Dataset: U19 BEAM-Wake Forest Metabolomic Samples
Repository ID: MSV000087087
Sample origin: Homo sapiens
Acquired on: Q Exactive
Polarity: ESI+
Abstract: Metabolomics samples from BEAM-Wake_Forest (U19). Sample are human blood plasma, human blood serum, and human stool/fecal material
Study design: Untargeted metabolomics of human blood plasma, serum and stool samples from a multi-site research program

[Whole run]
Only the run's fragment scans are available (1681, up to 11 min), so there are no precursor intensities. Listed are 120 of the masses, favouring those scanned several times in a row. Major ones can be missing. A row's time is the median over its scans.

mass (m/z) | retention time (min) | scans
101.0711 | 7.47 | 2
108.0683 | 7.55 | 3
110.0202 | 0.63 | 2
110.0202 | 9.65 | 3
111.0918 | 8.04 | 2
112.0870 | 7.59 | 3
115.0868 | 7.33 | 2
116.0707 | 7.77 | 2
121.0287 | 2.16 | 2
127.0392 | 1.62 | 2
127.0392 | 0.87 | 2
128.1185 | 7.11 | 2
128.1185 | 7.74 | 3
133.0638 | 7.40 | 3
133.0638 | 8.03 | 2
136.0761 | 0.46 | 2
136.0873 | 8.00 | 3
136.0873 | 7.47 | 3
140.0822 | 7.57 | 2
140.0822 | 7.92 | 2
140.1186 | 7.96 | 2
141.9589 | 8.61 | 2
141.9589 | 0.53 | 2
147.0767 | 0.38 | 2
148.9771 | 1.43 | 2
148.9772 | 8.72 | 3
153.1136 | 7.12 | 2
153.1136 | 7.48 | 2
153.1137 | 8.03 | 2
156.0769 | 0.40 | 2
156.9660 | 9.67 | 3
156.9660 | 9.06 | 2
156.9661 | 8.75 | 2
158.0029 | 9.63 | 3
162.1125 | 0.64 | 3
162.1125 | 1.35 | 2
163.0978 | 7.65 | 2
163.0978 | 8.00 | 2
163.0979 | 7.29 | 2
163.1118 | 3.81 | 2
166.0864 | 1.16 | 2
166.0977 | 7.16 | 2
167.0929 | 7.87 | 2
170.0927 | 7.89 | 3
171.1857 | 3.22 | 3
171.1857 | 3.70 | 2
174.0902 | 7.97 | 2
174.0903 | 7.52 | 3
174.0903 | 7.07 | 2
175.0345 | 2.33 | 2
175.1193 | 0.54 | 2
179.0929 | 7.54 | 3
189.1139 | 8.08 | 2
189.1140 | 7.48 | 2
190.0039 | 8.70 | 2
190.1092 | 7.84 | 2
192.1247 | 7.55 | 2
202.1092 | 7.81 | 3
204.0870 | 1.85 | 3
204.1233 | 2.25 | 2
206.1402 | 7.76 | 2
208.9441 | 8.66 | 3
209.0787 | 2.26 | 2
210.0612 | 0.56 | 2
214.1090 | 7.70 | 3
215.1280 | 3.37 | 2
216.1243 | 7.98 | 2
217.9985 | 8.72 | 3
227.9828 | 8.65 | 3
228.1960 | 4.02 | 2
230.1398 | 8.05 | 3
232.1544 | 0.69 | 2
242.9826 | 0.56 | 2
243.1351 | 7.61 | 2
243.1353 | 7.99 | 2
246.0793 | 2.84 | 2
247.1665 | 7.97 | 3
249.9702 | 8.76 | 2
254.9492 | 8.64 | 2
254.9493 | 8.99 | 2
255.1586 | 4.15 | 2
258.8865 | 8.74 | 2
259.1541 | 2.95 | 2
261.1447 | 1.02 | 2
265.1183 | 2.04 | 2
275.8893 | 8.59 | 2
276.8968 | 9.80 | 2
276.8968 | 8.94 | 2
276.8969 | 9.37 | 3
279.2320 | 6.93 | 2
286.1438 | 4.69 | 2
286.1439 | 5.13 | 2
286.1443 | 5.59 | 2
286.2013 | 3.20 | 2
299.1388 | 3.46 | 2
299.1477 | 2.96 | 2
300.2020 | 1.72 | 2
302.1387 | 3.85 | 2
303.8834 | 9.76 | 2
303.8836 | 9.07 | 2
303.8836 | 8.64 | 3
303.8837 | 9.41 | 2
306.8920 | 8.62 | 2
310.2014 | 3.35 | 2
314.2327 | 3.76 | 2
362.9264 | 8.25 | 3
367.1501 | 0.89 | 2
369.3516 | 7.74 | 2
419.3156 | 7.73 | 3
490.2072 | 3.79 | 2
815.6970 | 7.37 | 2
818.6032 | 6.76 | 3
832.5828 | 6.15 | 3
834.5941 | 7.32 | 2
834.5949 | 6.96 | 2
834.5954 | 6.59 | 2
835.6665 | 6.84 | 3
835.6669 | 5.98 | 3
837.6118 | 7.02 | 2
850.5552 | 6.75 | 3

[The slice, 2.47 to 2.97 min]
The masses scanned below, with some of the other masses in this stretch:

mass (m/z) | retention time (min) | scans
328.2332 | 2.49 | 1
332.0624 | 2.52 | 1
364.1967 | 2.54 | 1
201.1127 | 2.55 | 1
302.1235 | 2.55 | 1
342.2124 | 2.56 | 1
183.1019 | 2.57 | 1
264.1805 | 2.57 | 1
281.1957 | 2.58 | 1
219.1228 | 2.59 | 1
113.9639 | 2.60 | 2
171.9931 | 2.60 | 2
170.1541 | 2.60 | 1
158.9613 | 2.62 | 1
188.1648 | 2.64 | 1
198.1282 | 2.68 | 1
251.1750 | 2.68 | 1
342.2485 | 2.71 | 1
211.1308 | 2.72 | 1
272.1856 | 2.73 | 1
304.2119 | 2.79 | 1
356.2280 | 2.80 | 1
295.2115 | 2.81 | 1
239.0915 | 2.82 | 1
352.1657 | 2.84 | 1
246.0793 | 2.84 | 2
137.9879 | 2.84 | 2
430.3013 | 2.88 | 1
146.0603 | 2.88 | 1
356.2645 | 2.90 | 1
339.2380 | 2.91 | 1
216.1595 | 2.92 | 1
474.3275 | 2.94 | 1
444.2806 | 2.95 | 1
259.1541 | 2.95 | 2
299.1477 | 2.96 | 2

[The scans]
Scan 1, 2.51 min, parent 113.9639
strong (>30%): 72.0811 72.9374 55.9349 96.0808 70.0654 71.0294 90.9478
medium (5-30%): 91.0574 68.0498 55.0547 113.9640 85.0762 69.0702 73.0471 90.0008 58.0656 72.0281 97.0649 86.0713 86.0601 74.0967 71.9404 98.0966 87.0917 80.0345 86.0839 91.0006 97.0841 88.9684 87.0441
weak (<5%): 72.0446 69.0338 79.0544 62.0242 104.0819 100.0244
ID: Reads as iron adduct ion (FeC2H4NO+). This scan alone may not settle the call.

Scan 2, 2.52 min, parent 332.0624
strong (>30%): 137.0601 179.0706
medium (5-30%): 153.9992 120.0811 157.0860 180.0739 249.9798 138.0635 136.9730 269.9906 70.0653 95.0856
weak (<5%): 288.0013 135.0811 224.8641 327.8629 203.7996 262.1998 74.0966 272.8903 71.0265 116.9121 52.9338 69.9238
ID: Small ions: 157.0860 C8H13O3+, 120.0811 C8H10N+, 95.0856 C7H11+, 70.0653 C4H8N+.

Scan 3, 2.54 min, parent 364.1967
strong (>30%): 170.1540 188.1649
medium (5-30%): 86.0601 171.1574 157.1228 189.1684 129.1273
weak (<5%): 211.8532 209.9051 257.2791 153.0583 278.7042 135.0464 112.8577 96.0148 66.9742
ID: Ion C16H30NO8+, likely [M+H]+ of C16H29NO8; structure open.
Peak assignments: 86.0601: C4H8NO+; 129.1273: C8H17O+; 157.1228: C9H17O2+; 170.1540: C10H20NO+; 188.1649: C10H22NO2+

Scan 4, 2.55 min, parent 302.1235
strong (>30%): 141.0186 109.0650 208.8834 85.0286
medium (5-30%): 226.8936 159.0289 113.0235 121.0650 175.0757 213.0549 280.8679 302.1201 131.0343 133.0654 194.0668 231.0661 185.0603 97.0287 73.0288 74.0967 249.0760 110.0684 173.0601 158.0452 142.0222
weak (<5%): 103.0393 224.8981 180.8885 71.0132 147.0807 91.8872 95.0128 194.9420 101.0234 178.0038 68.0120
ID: Likely P-cresol glucuronide, Cc1ccc(OC2OC(C(=O)O)C(O)C(O)C2O)cc1 or a close isomer (C13H16O7, [M+NH4]+). Likely class: Organooxygen compounds.
Peak assignments: 71.0132: C3H3O2+; 73.0288: C3H5O2+; 85.0286: C4H5O2+; 97.0287: C5H5O2+; 103.0393: C4H7O3+; 109.0650: C7H9O+; 113.0235: C5H5O3+; 121.0650: C8H9O+; 131.0343: C5H7O4+; 133.0654: C9H9O+; 141.0186: C6H5O4+; 158.0452: C6H8NO4+; 159.0289: C6H7O5+; 173.0601: C11H9O2+; 175.0757: C11H11O2+; 185.0603: C12H9O2+; 194.0668: C6H12NO6+; 213.0549: C13H9O3+; 231.0661: C13H11O4+; 249.0760: C13H13O5+ (loss of 2 H2O + NH3)
Possible structures for C13H16O7 [M+NH4]+ (probability): P-cresol glucuronide, Cc1ccc(OC2OC(C(=O)O)C(O)C(O)C2O)cc1: 0.13; other: 0.87

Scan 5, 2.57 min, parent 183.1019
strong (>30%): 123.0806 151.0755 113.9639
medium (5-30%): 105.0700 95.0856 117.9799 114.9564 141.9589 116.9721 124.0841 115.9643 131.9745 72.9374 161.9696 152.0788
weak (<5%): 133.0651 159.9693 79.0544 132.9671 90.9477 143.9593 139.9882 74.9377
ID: Ion formula C10H15O3+; adduct and structure open. This scan alone may not settle the call.
Peak assignments: 79.0544: C6H7+; 95.0856: C7H11+ (loss of C3H4O3); 105.0700: C8H9+ (loss of C2H6O3); 123.0806: C8H11O+ (loss of C2H4O2); 133.0651: C9H9O+; 151.0755: C9H11O2+ (loss of CH4O)

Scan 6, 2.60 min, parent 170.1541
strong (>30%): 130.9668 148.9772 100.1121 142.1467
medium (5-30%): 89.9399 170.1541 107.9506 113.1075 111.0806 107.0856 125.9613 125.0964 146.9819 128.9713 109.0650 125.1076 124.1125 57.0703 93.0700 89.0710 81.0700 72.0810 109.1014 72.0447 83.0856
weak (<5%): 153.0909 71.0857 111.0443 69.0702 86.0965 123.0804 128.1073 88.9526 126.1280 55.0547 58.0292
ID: Ion formula probably C10H20NO+. Much of the strong signal is not assigned to this ion.

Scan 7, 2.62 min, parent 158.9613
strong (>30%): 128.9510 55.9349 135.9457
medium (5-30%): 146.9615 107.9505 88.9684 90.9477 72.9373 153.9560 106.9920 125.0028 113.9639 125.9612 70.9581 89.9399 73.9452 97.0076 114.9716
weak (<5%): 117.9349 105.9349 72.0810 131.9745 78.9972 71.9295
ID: Reads as salt cluster ion.

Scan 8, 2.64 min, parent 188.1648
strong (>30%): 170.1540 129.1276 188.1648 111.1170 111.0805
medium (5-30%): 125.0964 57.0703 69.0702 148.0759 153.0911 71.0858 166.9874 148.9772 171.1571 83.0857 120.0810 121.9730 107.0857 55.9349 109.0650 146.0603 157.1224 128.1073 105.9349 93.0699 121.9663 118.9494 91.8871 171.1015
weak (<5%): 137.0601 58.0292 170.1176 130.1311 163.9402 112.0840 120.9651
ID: Ion C10H22NO2+, likely [M+H]+ of C10H21NO2; structure open.
Peak assignments: 57.0703: C4H9+; 58.0292: C2H4NO+; 69.0702: C5H9+; 71.0858: C5H11+; 83.0857: C6H11+; 93.0699: C7H9+; 107.0857: C8H11+; 111.0805: C7H11O+; 111.1170: C8H15+ (loss of C2H7NO2); 125.0964: C8H13O+; 128.1073: C7H14NO+ (loss of C3H8O); 129.1276: C8H17O+ (loss of C2H5NO); 157.1224: C9H17O2+ (loss of CH5N); 170.1540: C10H20NO+ (loss of H2O); 188.1648: C10H22NO2+ (precursor)

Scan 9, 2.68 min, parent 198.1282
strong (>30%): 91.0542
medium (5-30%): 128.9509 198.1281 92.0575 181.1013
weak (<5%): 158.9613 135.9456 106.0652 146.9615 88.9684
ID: Ion formula C14H16N+; adduct and structure open. Likely class: Benzene and substituted derivatives.
Peak assignments: 91.0542: C7H7+; 181.1013: C14H13+ (loss of NH3); 198.1281: C14H16N+ (precursor)

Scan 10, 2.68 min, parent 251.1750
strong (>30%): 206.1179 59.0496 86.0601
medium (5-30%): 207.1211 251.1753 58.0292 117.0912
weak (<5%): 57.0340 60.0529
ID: C14H22N2O2, seen as [M+H]+; assigned to rivastigmine, CCN(C)C(=O)Oc1cccc(C(C)N(C)C)c1. Likely class: Benzene and substituted derivatives.
Peak assignments: 58.0292: C2H4NO+; 59.0496: C3H7O+; 86.0601: C4H8NO+ (piece *C(=O)N(C)CC); 117.0912: C6H13O2+; 206.1179: C12H16NO2+ (loss of C2H7N); 251.1753: C14H23N2O2+ (precursor)
Possible structures for C14H22N2O2 [M+H]+ (probability): rivastigmine, CCN(C)C(=O)Oc1cccc(C(C)N(C)C)c1: 0.97; other: 0.03

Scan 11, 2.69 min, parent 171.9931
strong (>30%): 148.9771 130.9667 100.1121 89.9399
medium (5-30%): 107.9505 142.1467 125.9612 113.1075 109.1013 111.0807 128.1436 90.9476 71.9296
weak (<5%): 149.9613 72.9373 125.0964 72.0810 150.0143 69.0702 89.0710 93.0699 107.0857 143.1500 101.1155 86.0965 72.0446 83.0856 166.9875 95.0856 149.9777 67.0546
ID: Reads as inorganic or metal-containing ion.

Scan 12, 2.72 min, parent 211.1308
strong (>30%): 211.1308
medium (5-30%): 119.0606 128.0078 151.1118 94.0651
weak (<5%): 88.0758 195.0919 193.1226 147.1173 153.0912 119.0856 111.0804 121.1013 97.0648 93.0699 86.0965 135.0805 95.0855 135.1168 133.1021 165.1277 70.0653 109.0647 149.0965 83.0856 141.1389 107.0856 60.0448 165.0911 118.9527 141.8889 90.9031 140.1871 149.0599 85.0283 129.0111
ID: Small ions: 153.0912 C9H13O2+, 141.1389 C8H17N2+, 135.0805 C9H11O+, 88.0758 C4H10NO+, 86.0965 C5H12N+, 85.0283 C4H5O2+, 83.0856 C6H11+, 60.0448 C2H6NO+.

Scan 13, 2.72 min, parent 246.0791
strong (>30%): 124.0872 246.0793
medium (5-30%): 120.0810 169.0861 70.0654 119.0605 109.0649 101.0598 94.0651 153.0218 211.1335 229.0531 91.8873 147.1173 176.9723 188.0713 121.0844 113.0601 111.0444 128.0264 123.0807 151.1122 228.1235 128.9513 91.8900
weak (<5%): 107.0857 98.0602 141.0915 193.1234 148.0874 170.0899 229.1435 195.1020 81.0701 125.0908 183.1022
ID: Ion formula probably C10H16NO4S+. This ion alone may not settle the call.
Peak assignments: 70.0654: C4H8N+; 94.0651: C6H8N+; 98.0602: C5H8NO+; 101.0598: C5H9O2+; 107.0857: C8H11+; 109.0649: C7H9O+; 111.0444: C6H7O2+; 113.0601: C6H9O2+; 120.0810: C8H10N+; 123.0807: C8H11O+; 141.0915: C8H13O2+; 151.1122: C10H15O+ (loss of HNO3S); 153.0218: C4H9O4S+ (loss of C6H7N); 169.0861: C9H13O3+ (loss of CH3NOS); 229.0531: C10H13O4S+ (loss of NH3); 246.0793: C10H16NO4S+ (precursor)

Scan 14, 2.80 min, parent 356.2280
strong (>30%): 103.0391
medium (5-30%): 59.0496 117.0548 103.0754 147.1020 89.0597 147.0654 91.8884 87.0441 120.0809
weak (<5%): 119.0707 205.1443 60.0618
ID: [M+NH4]+ of C15H30O8; a weak lead is CCOC(=O)COCCOCCOCCOCCOCCOC or something close to it. Likely class: Carboxylic acids and derivatives.
Peak assignments: 59.0496: C3H7O+; 87.0441: C4H7O2+; 89.0597: C4H9O2+; 103.0391: C4H7O3+; 103.0754: C5H11O2+; 117.0548: C5H9O3+; 147.0654: C6H11O4+; 147.1020: C7H15O3+
Possible structures for C15H30O8 [M+NH4]+ (probability): CCOCCOCCOCCOCCOCCOCC(=O)OC: 0.06; CCOC(=O)COCCOCCOCCOCCOCCOC: 0.06; other: 0.88

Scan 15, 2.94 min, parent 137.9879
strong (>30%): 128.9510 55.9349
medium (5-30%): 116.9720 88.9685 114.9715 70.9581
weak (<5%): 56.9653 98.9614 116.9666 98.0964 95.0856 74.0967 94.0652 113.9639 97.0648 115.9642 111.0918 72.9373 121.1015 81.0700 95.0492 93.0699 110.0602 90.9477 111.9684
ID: Reads as inorganic or metal-containing ion.

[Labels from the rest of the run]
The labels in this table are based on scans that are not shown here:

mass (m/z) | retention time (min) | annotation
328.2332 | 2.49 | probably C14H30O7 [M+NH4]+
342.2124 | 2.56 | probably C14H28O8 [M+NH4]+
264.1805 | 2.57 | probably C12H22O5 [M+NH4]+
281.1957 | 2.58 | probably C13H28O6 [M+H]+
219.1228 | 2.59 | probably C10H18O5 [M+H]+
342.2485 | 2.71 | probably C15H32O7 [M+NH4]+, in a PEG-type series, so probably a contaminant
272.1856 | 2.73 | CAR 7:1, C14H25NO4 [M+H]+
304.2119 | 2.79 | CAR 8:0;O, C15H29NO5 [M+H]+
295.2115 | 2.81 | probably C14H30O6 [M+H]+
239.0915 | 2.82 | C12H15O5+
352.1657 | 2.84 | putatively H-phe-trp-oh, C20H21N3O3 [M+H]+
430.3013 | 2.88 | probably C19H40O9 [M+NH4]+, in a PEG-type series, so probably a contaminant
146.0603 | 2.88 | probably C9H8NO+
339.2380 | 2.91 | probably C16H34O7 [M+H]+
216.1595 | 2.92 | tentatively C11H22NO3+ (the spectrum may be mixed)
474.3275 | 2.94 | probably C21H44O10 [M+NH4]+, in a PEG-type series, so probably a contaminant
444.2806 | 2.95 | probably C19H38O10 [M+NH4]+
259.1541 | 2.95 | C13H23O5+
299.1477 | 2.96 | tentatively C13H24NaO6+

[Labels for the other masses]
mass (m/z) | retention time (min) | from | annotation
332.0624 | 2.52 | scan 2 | not assigned
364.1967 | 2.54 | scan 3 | probably C16H29NO8 [M+H]+
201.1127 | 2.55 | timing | probably [M+H-H2O]+ of the molecule that gives 219.1228 (C10H18O5)
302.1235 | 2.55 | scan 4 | likely P-cresol glucuronide or an isomer, C13H16O7 [M+NH4]+
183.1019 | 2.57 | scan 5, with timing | probably [M+H-2H2O]+ of the molecule that gives 219.1228 (C10H18O5)
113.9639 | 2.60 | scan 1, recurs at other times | probably an iron adduct ion (perhaps background, or a peak's tail)
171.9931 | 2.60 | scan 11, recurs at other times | probably an inorganic or metal-containing ion (perhaps background, or a peak's tail)
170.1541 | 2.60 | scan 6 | tentatively C10H20NO+ (the spectrum may be mixed)
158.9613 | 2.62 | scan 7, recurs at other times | probably a salt cluster ion (perhaps background, or a peak's tail)
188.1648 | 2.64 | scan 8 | probably C10H21NO2 [M+H]+
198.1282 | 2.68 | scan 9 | C14H16N+
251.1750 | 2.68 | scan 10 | rivastigmine, C14H22N2O2 [M+H]+
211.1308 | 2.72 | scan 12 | not assigned
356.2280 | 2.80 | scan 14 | tentatively CCOC(=O)COCCOCCOCCOCCOCCOC or an isomer, C15H30O8 [M+NH4]+, usually a lab contaminant
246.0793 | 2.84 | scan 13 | tentatively C10H16NO4S+
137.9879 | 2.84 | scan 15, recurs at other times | probably an inorganic or metal-containing ion (perhaps background, or a peak's tail)
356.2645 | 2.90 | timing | probably [M+NH4]+ of the molecule that gives 339.2380 (C16H34O7)

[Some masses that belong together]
- At 2.59 min, 3 masses probably come from one molecule, C10H18O5: 219.1228 [M+H]+, 201.1127 [M+H-H2O]+ and 183.1019 [M+H-2H2O]+.
- At 2.91 min, 2 masses probably come from one molecule, C16H34O7: 339.2380 [M+H]+ and 356.2645 [M+NH4]+.